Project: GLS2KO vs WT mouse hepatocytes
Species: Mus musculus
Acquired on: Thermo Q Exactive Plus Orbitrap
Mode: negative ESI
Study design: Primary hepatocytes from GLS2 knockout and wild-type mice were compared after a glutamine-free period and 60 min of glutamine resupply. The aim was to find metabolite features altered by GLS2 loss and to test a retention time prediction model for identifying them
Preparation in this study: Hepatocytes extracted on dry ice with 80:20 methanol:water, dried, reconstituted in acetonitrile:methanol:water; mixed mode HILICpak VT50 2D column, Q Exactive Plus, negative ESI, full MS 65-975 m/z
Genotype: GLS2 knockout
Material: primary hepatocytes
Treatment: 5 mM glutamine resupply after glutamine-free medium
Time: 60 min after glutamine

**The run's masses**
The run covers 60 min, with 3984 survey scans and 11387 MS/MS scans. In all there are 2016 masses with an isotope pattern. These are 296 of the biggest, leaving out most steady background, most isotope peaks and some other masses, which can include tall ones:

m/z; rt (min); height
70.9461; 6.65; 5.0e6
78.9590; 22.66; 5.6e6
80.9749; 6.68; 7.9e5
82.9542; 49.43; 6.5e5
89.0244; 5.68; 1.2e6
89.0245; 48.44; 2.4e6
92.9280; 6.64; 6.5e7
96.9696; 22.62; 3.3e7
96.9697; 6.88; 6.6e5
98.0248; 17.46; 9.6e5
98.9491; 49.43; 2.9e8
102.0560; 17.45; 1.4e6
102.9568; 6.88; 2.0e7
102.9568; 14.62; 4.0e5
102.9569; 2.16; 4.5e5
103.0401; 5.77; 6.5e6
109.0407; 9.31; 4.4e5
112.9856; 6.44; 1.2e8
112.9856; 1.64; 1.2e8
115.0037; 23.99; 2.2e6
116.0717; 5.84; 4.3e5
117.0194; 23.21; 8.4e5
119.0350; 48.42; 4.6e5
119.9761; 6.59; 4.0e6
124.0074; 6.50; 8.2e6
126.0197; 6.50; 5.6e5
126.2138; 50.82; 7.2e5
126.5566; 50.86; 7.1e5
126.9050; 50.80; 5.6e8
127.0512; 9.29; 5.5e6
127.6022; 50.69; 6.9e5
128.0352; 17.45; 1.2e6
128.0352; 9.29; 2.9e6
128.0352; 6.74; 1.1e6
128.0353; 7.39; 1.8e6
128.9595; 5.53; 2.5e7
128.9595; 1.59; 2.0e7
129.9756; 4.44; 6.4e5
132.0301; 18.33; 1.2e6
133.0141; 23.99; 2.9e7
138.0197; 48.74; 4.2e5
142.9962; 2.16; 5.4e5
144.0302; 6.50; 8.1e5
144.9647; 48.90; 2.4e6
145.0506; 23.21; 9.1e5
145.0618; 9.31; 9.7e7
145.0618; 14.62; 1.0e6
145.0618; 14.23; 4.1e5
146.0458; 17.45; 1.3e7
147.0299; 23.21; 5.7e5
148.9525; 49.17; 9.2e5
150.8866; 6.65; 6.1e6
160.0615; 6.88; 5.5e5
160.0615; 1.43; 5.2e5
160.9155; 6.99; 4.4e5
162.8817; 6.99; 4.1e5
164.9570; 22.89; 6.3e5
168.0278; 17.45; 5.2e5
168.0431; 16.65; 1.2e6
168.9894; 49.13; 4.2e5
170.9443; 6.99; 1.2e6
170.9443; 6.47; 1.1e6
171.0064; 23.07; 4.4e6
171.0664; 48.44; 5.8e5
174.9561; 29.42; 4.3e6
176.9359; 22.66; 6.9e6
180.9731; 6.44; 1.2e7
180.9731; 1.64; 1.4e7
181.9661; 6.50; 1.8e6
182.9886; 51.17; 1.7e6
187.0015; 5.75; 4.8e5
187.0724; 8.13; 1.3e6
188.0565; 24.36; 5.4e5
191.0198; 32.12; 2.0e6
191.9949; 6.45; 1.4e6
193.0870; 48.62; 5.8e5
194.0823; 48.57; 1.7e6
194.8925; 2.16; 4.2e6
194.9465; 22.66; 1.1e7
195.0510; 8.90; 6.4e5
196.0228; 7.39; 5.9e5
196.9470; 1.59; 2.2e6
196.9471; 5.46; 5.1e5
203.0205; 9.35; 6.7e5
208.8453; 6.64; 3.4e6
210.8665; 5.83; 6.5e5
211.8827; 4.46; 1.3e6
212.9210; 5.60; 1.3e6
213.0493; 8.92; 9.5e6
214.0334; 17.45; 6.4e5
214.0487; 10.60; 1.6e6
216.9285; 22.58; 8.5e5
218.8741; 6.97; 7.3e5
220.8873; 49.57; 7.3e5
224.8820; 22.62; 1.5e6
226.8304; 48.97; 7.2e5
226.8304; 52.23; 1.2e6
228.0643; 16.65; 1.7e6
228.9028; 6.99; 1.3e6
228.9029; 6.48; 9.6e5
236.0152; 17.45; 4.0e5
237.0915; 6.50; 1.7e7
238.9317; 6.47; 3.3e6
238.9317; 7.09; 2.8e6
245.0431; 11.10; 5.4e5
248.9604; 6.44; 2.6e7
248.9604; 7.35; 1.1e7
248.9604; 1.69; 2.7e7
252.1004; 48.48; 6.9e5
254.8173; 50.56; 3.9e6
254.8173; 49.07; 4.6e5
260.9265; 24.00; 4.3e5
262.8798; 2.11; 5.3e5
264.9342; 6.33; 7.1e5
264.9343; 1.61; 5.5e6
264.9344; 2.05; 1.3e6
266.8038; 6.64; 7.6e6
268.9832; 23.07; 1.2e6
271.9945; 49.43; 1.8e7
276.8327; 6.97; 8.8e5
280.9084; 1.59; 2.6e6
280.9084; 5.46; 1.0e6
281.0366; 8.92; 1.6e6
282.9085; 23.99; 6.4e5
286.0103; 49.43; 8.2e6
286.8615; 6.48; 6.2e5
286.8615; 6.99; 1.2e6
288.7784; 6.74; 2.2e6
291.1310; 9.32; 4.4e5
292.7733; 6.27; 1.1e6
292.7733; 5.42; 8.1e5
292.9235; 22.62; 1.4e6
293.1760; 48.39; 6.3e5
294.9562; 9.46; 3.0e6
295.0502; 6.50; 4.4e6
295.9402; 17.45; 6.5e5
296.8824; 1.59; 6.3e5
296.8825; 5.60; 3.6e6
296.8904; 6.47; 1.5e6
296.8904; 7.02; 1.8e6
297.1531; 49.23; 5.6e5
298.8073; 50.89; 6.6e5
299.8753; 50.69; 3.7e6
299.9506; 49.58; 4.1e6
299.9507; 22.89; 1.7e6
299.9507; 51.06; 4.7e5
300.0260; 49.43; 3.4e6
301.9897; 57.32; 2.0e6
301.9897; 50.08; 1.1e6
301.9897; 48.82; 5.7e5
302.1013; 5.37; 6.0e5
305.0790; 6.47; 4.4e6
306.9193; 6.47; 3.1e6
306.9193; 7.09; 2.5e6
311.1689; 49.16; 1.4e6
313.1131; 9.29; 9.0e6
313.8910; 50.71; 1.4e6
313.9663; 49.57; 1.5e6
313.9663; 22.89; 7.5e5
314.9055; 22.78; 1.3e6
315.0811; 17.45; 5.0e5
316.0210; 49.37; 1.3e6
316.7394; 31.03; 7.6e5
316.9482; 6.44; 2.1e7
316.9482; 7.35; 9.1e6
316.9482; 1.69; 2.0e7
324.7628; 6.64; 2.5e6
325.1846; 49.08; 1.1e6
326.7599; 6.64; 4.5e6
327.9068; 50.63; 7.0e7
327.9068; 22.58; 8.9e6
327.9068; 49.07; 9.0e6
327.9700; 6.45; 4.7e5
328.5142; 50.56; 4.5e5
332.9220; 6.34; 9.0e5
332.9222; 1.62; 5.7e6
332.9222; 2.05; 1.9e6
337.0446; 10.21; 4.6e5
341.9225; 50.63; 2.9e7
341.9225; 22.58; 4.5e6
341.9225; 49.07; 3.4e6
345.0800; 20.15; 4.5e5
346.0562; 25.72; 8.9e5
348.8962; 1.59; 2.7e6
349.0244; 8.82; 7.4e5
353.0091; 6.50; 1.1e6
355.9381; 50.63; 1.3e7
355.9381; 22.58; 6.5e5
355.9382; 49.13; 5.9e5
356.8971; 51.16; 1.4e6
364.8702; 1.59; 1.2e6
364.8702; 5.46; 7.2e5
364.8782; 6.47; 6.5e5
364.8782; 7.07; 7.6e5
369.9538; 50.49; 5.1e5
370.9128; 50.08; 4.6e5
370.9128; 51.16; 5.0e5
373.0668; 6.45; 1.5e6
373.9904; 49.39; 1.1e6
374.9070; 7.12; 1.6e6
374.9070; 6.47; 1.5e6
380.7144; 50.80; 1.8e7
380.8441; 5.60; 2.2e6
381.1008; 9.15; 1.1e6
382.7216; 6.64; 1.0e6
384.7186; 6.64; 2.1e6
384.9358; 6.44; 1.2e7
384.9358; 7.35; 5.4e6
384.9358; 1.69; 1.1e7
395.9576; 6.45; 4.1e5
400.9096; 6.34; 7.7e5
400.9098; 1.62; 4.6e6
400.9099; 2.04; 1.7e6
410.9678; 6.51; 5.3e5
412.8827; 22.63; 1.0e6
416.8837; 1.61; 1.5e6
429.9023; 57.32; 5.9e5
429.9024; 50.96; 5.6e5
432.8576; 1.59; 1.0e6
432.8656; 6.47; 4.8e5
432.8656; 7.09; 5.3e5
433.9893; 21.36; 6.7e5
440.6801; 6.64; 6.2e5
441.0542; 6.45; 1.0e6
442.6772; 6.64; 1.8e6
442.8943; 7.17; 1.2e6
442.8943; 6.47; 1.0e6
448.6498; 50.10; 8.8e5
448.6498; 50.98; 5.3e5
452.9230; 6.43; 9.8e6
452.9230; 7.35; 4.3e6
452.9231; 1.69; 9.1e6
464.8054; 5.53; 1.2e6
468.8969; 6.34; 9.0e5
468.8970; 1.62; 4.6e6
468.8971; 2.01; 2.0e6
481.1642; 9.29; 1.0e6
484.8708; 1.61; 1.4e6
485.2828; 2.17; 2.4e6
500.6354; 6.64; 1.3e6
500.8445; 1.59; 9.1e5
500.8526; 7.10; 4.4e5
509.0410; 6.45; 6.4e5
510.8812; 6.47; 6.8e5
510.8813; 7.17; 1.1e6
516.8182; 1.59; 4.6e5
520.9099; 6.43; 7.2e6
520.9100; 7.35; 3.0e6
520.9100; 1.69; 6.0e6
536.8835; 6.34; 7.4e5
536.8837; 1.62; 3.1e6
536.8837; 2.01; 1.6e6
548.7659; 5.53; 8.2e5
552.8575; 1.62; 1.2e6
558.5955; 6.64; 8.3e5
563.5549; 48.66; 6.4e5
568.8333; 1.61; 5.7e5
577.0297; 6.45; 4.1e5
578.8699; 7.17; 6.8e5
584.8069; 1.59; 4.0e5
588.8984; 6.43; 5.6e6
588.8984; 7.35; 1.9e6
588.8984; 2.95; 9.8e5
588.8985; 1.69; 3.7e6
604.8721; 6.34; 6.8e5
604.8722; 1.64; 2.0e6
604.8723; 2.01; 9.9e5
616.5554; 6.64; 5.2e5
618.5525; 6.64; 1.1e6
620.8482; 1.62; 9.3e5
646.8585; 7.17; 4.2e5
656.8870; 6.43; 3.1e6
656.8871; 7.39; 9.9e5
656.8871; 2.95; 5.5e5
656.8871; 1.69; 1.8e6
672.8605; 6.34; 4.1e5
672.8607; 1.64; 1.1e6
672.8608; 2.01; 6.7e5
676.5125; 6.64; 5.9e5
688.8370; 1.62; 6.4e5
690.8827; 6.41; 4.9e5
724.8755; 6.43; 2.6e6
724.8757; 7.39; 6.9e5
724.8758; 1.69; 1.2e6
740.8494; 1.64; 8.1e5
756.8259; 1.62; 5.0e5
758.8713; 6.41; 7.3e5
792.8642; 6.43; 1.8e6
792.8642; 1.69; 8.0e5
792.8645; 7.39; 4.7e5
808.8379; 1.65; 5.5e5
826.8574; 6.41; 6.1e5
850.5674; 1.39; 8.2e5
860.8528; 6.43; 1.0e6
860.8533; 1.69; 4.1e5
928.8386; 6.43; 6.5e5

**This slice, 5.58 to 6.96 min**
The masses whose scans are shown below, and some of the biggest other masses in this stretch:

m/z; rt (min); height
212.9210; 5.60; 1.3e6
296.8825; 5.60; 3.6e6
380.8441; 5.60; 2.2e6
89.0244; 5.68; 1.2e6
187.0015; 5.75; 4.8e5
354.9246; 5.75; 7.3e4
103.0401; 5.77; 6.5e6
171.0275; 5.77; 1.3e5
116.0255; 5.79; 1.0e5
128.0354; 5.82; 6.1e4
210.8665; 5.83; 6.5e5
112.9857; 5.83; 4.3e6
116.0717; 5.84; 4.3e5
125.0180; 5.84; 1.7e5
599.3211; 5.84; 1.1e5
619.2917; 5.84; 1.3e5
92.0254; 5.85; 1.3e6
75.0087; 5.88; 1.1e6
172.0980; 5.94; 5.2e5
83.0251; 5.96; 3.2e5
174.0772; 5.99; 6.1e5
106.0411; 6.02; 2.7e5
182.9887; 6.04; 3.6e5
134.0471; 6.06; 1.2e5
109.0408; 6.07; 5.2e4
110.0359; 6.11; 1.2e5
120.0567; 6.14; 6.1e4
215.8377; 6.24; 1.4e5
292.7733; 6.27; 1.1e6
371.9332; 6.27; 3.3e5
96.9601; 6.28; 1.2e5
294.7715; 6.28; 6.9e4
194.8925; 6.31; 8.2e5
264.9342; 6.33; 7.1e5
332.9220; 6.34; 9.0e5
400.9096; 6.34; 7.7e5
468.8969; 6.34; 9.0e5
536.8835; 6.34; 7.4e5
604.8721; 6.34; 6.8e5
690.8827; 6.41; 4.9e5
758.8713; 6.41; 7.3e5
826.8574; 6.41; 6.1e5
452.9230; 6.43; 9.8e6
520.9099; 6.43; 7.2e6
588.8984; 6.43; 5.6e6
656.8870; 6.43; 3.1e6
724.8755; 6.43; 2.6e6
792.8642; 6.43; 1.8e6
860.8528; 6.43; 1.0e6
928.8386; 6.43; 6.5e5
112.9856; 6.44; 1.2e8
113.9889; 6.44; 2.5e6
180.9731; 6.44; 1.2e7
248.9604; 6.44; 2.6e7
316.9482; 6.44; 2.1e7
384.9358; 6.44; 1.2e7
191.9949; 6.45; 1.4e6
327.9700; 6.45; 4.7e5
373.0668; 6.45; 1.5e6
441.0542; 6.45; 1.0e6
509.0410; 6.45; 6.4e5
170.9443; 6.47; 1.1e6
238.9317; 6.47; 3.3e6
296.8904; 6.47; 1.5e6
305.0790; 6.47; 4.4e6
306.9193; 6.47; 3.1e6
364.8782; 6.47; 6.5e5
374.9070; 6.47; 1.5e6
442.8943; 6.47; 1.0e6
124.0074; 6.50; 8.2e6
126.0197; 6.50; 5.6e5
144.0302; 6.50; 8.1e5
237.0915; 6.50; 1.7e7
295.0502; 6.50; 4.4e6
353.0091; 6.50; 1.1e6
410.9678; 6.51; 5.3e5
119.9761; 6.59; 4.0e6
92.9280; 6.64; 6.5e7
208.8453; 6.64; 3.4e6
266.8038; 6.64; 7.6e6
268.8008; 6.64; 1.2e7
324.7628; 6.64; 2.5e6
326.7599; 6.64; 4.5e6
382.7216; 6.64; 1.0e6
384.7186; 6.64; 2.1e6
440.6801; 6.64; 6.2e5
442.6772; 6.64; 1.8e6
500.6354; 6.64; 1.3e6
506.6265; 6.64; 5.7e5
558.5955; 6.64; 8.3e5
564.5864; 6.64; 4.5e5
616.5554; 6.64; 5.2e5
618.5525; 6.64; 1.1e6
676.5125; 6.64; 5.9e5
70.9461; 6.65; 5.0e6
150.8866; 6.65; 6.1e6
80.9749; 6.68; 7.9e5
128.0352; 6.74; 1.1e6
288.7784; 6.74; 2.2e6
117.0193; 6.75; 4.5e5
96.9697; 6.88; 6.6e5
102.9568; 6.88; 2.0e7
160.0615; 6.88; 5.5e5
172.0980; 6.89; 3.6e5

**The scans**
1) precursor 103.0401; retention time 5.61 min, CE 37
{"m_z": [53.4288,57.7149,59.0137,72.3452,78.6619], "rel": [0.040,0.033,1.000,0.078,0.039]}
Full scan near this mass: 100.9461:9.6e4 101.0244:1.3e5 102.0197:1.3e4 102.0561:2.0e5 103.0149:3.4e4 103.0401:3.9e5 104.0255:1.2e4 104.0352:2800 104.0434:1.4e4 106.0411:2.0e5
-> The ion is C4H7O3-. A better scan would help confirm this.

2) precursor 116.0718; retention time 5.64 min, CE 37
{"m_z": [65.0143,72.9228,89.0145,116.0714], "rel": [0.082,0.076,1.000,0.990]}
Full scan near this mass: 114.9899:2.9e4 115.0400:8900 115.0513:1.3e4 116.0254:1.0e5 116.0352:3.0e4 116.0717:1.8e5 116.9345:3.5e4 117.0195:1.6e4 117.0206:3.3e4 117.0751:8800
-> The ion is C5H10NO2-.

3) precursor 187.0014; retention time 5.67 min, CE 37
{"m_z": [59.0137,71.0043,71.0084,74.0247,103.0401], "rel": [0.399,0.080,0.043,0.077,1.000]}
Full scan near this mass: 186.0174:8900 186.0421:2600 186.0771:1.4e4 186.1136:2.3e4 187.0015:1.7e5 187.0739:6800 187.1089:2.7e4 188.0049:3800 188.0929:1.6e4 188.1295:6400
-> No confident formula. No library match.

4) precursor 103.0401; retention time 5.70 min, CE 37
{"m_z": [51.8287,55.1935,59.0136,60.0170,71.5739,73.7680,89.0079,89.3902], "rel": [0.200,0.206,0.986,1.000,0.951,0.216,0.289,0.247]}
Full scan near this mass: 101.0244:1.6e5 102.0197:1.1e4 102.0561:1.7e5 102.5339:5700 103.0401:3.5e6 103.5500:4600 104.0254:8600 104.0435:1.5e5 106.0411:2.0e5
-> The ion is C4H7O3-. Much of the strong signal is not assigned to this ion.

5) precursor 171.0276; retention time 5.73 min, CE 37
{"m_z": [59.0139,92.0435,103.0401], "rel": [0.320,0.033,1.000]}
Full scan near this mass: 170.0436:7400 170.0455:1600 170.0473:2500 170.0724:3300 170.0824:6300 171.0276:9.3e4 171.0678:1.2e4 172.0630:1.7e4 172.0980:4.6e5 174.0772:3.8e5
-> Likely formula C4H8O3 ([M-H+HCOONa]-, ion C5H8NaO5-). Another ion of the same compound would help confirm this.

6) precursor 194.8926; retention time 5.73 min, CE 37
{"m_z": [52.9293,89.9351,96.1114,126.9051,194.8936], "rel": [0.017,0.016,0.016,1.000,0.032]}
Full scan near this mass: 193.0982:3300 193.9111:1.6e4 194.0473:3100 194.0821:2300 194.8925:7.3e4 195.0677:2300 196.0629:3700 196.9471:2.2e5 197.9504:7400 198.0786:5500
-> Likely inorganic or metal-containing ion.

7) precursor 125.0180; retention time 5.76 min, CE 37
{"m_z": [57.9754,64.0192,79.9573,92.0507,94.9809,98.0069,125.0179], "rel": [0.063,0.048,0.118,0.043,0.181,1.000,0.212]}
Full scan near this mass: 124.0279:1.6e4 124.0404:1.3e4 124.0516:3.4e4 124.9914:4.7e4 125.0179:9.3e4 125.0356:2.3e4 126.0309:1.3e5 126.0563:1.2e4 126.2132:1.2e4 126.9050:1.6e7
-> Likely formula C5H6N2S ([M-H]-, ion C5H5N2S-).

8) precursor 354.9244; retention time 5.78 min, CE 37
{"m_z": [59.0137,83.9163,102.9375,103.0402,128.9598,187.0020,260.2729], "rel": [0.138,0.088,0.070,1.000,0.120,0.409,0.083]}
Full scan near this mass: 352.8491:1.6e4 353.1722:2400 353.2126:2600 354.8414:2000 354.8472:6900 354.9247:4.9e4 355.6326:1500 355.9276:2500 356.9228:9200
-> No confident formula. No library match.

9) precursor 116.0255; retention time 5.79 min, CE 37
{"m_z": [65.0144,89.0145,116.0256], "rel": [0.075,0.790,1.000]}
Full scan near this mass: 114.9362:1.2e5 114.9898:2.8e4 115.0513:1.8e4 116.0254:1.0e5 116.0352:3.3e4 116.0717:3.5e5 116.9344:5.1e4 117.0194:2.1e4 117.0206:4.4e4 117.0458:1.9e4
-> Likely formula C6H3N3 ([M-H]-, ion C6H2N3-).
Possible structures for C6H3N3 [M-H]- (probability):
  prop-1-ene-1,1,3-tricarbonitrile, N#CCC=C(C#N)C#N, p=6%
  1H-pyrrole-3,4-dicarbonitrile, N#Cc1c[nH]cc1C#N, p=3%
  1H-pyrrole-2,3-dicarbonitrile, N#Cc1cc[nH]c1C#N, p=3%
  something else, p=88%

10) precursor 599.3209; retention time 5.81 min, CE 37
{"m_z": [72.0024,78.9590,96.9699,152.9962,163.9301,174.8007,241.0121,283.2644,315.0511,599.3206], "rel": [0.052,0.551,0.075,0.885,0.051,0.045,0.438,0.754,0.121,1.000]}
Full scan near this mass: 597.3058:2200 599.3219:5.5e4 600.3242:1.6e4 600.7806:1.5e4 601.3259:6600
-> LPI 18:0, C27H53O12P, [M-H]-; lysophosphatidylinositol by its class-specific fragments.

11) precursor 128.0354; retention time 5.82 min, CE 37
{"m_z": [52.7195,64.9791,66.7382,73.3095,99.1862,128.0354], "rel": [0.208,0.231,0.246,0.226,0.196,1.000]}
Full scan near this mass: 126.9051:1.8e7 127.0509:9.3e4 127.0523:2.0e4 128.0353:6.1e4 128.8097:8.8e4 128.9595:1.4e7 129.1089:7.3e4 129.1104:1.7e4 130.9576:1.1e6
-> Ion formula probably C5H6NO3-. A better scan would help confirm this. Much of the strong signal is not assigned to this ion. The spectrum may be mixed.

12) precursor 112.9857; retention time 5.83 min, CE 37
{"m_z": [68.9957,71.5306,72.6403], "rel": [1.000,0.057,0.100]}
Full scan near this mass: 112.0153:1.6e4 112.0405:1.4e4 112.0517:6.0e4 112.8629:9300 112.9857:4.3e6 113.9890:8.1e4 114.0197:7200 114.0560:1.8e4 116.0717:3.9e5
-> Precursor loses CO2 to 68.9957. [M-H]- of C2HF3O2, probably Trifluoroacetic acid, O=C(O)C(F)(F)F. A better scan would help confirm this.
Possible structures for C2HF3O2 [M-H]- (probability):
  Trifluoroacetic acid, O=C(O)C(F)(F)F, p=74%
  2,2-difluoro-2-hydroxyacetyl fluoride, O=C(F)C(O)(F)F, p=3%
  something else, p=23%

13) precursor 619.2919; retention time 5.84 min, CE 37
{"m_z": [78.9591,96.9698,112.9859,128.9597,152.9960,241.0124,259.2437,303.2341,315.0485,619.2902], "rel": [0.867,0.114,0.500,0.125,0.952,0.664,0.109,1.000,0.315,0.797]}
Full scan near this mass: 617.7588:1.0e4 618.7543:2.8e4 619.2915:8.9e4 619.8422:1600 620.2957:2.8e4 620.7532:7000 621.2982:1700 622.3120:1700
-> Level 3: LPI 20:4 | C29H49O12P | [M-H]-.

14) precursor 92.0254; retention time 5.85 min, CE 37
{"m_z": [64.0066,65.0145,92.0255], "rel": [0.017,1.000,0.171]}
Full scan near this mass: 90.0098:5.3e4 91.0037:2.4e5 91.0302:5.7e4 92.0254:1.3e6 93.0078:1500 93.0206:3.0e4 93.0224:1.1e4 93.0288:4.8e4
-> Precursor loses HCN to 65.0145. Likely formula C4H3N3 ([M-H]-, ion C4H2N3-). Likely class: Organonitrogen compounds.
Possible structures for C4H3N3 [M-H]- (probability):
  2-(aminomethylidene)propanedinitrile, N#CC(C#N)=CN, p=47%
  2-aminobut-2-enedinitrile, N#CC=C(N)C#N, p=5%
  1H-pyrazole-4-carbonitrile, N#Cc1cn[nH]c1, p=4%
  something else, p=44%

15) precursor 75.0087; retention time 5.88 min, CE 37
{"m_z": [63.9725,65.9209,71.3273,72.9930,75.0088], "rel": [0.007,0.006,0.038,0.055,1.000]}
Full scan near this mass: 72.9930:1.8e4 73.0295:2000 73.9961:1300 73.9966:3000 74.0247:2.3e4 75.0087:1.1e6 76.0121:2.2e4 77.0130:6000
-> The ion is C2H3O3-. May be an in-source fragment.

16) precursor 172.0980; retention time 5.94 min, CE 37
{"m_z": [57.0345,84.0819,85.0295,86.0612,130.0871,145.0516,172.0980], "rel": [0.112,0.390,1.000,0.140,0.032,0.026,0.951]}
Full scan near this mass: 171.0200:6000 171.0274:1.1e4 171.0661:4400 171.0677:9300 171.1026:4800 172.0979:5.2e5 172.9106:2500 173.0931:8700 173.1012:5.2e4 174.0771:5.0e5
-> Likely formula C8H15NO3 ([M-H]-, ion C8H14NO3-).
Possible structures for C8H15NO3 [M-H]- (probability):
  CC(C)(C(=O)O)N1CCOCC1, p=33%
  something else, p=67%

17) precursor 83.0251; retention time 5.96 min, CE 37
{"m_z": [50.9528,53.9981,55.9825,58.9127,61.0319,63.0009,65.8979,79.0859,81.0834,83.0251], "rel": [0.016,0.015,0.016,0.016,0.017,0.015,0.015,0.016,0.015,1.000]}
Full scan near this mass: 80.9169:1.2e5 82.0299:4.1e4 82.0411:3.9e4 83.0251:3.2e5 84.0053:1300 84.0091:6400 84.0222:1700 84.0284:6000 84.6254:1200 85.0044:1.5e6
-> Likely formula C3H4N2O ([M-H]-, ion C3H3N2O-).

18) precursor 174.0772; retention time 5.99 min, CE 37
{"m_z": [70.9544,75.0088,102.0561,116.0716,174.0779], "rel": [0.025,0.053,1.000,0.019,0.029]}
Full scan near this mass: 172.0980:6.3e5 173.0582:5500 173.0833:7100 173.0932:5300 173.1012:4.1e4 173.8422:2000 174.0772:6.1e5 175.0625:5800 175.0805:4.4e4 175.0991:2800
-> Likely formula C7H13NO4 ([M-H]-, ion C7H12NO4-). Likely class: Carboxylic acids and derivatives.

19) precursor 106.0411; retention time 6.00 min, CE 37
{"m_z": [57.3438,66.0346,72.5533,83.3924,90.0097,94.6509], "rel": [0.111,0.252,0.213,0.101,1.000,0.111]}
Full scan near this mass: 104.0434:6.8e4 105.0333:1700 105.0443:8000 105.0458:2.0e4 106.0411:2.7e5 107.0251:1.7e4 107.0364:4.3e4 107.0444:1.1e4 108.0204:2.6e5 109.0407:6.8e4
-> The ion is C5H4N3-. May be an in-source fragment.

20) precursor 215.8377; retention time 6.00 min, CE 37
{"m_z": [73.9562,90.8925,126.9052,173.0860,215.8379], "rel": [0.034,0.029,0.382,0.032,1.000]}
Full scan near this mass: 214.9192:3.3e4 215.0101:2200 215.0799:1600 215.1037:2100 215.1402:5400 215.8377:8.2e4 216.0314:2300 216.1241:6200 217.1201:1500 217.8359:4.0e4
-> Likely inorganic or metal-containing ion.

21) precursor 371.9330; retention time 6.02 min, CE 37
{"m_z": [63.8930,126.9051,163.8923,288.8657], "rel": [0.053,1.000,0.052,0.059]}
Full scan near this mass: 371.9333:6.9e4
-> Likely inorganic or metal-containing ion.

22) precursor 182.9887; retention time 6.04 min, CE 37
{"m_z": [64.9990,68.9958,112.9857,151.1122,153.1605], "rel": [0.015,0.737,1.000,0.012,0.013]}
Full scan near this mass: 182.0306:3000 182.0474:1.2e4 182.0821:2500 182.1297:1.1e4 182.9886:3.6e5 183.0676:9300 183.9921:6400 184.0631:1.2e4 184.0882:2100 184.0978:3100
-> The ion is C3HF6O2-.

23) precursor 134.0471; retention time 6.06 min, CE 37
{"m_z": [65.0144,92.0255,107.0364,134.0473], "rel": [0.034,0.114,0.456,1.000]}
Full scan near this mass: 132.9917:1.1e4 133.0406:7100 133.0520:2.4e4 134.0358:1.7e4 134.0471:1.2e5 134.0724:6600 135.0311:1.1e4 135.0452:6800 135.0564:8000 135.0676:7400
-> The ion is C5H4N5-.

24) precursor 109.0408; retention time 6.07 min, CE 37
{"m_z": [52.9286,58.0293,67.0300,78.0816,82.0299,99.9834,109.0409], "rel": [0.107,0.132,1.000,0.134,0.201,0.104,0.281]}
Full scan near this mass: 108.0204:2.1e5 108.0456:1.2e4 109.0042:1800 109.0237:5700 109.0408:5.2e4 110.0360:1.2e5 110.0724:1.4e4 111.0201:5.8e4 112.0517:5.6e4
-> Likely formula C5H6N2O ([M-H]-, ion C5H5N2O-).
Possible structures for C5H6N2O [M-H]- (probability):
  N-[(Z)-2-cyanoethenyl]acetamide, CC(=O)NC=CC#N, p=30%
  N-(1-cyanoethenyl)acetamide, C=C(C#N)NC(C)=O, p=12%
  1-Acetylimidazole, CC(=O)n1ccnc1, p=4%
  something else, p=54%

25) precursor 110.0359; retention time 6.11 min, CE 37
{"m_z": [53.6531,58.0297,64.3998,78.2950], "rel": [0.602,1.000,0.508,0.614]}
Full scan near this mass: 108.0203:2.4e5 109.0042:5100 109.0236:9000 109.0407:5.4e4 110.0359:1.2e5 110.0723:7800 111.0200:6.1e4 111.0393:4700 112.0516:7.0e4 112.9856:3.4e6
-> The ion is C4H4N3O-. Another ion of the same compound would help confirm this. Much of the strong signal is not assigned to this ion.

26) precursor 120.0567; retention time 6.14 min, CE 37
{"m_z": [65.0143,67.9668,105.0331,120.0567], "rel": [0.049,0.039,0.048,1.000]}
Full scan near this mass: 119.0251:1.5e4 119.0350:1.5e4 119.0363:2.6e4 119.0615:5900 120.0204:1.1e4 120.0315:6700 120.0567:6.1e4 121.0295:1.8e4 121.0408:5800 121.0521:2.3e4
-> The ion is C6H6N3-.

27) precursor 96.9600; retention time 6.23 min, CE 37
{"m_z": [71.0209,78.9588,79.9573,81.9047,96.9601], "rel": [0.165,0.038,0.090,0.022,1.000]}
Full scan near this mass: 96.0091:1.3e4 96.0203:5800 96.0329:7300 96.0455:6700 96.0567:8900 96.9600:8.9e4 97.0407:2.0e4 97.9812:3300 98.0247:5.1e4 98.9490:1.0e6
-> Likely inorganic or metal-containing ion.

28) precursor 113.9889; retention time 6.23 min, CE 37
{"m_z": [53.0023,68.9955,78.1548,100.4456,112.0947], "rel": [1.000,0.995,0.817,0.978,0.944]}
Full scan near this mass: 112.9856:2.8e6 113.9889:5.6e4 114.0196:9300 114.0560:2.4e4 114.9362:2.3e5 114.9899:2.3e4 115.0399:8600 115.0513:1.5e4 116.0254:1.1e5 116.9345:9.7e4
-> The ion is C2F3O2-. What was isolated is the M+1 isotope of that ion.

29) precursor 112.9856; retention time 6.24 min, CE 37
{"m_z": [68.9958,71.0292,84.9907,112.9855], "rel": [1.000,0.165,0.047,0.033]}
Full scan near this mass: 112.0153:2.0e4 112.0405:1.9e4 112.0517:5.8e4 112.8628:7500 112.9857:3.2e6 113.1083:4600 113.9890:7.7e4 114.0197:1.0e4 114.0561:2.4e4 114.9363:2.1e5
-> Likely formula C2HF3O2 ([M-H]-, ion C2F3O2-). Likely class: Carboxylic acids and derivatives.
Possible structures for C2HF3O2 [M-H]- (probability):
  Trifluoroacetic acid, O=C(O)C(F)(F)F, p=49%
  2,2-difluoro-2-hydroxyacetyl fluoride, O=C(F)C(O)(F)F, p=14%
  difluoromethyl carbonofluoridate, O=C(F)OC(F)F, p=4%
  something else, p=33%

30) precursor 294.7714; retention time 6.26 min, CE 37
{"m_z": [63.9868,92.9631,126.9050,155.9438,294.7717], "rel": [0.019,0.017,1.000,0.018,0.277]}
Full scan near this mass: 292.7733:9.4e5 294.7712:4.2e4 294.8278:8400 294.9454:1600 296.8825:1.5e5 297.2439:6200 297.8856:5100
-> Likely inorganic or metal-containing ion.

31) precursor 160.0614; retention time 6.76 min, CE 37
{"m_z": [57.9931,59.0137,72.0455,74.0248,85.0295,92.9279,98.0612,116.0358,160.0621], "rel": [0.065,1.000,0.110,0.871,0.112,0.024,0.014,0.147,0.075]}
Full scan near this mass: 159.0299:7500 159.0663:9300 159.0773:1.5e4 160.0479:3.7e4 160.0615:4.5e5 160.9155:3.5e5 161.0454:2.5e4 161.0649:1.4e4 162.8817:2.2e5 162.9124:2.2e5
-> Likely formula C6H11NO4 ([M-H]-, ion C6H10NO4-).
Possible structures for C6H11NO4 [M-H]- (probability):
  4-[acetyl(hydroxy)amino]butanoic acid, CC(=O)N(O)CCCC(=O)O, p=26%
  something else, p=74%

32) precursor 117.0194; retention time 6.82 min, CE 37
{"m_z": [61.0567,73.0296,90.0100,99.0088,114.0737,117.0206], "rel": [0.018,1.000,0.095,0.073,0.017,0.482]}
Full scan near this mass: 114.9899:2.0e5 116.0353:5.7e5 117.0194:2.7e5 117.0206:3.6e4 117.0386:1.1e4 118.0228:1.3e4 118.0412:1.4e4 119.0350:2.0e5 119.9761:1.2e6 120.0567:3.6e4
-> Likely formula C4H6O4 ([M-H]-, ion C4H5O4-).
Possible structures for C4H6O4 [M-H]- (probability):
  Succinic acid, O=C(O)CCC(=O)O, p=30%
  Methylmalonic acid, CC(C(=O)O)C(=O)O, p=4%
  something else, p=66%

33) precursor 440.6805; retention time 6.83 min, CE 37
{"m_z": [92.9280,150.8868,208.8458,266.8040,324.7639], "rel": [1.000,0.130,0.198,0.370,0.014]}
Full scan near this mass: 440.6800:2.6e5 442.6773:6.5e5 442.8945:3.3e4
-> Likely inorganic or metal-containing ion.

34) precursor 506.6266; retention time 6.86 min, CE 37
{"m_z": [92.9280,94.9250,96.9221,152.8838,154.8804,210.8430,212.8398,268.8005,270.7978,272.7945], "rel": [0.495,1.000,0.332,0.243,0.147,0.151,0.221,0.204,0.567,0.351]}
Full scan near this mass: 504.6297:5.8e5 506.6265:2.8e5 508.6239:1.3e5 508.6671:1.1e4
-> Likely inorganic or metal-containing ion.

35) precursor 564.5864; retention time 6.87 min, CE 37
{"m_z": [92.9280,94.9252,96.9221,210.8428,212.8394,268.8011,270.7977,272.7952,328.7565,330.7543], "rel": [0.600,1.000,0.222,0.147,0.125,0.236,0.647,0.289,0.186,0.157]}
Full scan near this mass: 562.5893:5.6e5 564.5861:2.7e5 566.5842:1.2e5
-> Likely inorganic or metal-containing ion.

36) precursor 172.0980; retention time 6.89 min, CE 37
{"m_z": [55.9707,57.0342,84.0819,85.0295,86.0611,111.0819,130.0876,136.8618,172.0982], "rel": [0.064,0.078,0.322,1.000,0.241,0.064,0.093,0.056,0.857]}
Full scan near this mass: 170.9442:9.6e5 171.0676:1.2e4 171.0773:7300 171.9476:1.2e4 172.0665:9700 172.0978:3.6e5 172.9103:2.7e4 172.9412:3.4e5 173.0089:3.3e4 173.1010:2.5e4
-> The ion is C8H14NO3-.

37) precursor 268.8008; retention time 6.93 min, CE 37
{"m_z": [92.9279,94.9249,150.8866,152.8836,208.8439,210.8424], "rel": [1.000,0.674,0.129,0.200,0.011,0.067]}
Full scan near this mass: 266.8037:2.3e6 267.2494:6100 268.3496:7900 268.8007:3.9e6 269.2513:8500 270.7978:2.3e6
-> Likely inorganic or metal-containing ion.

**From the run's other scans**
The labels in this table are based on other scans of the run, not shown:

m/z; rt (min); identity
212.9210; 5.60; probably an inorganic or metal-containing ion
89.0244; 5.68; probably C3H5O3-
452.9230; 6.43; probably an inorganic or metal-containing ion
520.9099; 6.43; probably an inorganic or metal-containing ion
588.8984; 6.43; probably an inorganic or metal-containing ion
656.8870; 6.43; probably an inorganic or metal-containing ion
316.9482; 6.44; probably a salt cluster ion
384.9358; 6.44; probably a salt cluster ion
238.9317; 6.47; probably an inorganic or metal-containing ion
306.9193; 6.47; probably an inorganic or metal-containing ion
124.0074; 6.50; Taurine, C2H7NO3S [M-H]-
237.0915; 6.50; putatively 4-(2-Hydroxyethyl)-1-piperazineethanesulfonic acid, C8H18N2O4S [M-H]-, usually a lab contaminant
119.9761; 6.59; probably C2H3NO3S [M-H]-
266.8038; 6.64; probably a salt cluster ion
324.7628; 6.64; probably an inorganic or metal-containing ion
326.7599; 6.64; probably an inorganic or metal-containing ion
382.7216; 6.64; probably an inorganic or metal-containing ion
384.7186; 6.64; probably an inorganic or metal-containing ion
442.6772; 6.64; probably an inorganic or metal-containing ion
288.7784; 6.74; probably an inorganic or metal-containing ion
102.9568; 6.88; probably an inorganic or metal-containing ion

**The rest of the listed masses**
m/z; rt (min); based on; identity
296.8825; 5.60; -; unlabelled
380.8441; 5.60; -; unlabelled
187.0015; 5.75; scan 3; unlabelled
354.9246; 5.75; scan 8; unlabelled
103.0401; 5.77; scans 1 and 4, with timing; probably [M-H]- of the molecule that gives 171.0275 (C4H8O3)
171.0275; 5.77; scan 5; probably C4H8O3 [M-H+HCOONa]-
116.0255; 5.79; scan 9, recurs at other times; probably C6H3N3 [M-H]- (perhaps background, or a peak's tail)
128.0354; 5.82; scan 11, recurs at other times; tentatively C5H6NO3- (the spectrum may be mixed) (perhaps background, or a peak's tail)
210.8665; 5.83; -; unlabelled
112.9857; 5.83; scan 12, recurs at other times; likely Trifluoroacetic acid, C2HF3O2 [M-H]-, usually a lab contaminant (perhaps background, or a peak's tail)
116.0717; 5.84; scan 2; probably C5H10NO2-
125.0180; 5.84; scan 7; probably C5H6N2S [M-H]-
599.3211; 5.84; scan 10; LPI 18:0, C27H53O12P [M-H]-
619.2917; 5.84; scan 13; LPI 20:4, C29H49O12P [M-H]-
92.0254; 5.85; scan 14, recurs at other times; probably C4H3N3 [M-H]- (perhaps background, or a peak's tail)
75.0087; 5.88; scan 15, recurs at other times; probably C2H3O3- (perhaps background, or a peak's tail)
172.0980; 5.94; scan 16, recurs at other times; probably C8H15NO3 [M-H]- (perhaps background, or a peak's tail)
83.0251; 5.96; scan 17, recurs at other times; probably C3H4N2O [M-H]- (perhaps background, or a peak's tail)
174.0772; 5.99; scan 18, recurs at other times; probably C7H13NO4 [M-H]- (perhaps background, or a peak's tail)
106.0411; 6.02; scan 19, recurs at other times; C5H4N3- (perhaps background, or a peak's tail)
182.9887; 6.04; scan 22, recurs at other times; C3HF6O2- (perhaps background, or a peak's tail)
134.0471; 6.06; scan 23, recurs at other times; C5H4N5- (perhaps background, or a peak's tail)
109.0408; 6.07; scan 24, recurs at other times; probably C5H6N2O [M-H]- (perhaps background, or a peak's tail)
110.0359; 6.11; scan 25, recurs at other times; probably C4H4N3O- (the spectrum may be mixed) (perhaps background, or a peak's tail)
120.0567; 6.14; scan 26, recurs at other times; C6H6N3- (perhaps background, or a peak's tail)
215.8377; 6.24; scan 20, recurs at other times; probably an inorganic or metal-containing ion (perhaps background, or a peak's tail)
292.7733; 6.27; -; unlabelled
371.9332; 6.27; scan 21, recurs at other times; probably an inorganic or metal-containing ion (perhaps background, or a peak's tail)
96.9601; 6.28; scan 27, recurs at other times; probably an inorganic or metal-containing ion (perhaps background, or a peak's tail)
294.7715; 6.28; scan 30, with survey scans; probably an isotope peak of 292.7733
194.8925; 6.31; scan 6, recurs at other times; probably an inorganic or metal-containing ion (perhaps background, or a peak's tail)
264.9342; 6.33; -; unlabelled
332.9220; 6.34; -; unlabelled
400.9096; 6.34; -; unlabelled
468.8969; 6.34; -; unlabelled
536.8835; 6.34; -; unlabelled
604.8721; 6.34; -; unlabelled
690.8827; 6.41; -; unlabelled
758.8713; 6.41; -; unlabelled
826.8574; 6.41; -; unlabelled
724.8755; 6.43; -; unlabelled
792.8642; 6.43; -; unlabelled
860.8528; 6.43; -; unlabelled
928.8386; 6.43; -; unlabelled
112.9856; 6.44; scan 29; probably C2HF3O2 [M-H]-
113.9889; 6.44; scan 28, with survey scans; probably an isotope peak of 112.9856
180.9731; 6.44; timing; probably [M-H+HCOONa]- of the molecule that gives 112.9856 (C2HF3O2)
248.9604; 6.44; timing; probably [2M+Na-2H]- of the molecule that gives 112.9856 (C2HF3O2)
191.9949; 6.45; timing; probably [M-H+HCOONa]- of the molecule that gives 124.0074 (Taurine)
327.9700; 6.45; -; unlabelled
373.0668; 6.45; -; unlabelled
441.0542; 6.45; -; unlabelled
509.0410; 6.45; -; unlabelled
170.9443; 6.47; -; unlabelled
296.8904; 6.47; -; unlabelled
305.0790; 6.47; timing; probably [M-H+HCOONa]- of the molecule that gives 237.0915 (C8H18N2O4S), usually a lab contaminant
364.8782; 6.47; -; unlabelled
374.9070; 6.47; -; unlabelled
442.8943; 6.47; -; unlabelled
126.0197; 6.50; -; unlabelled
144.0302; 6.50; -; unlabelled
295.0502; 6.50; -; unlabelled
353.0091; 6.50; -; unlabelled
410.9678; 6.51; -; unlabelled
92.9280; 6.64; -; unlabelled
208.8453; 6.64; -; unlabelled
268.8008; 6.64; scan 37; probably an inorganic or metal-containing ion
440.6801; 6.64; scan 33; probably an inorganic or metal-containing ion
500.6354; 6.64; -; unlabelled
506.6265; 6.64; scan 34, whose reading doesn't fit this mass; unlabelled
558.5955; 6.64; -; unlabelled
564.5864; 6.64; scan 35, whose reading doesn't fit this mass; unlabelled
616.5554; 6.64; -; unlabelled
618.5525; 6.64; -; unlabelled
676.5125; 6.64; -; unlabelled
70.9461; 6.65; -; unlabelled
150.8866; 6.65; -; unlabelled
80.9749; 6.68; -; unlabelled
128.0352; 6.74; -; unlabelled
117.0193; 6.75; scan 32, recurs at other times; probably C4H6O4 [M-H]- (perhaps background, or a peak's tail)
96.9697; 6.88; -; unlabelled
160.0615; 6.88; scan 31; probably C6H11NO4 [M-H]-
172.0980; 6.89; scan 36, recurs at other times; C8H14NO3- (perhaps background, or a peak's tail)

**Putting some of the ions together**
- At 5.77 min, 2 masses probably come from one molecule, C4H8O3: 171.0275 [M-H+HCOONa]- and 103.0401 [M-H]-.
- At 6.44 min, 3 masses probably come from one molecule, C2HF3O2: 112.9856 [M-H]-, 180.9731 [M-H+HCOONa]- and 248.9604 [2M+Na-2H]-.
- At 6.50 min, 2 masses probably come from one molecule, putatively 4-(2-Hydroxyethyl)-1-piperazineethanesulfonic acid (C8H18N2O4S), usually a lab contaminant: 237.0915 [M-H]- and 305.0790 [M-H+HCOONa]-.
- At 6.50 min, 2 masses probably come from one molecule, Taurine (C2H7NO3S): 124.0074 [M-H]- and 191.9949 [M-H+HCOONa]-.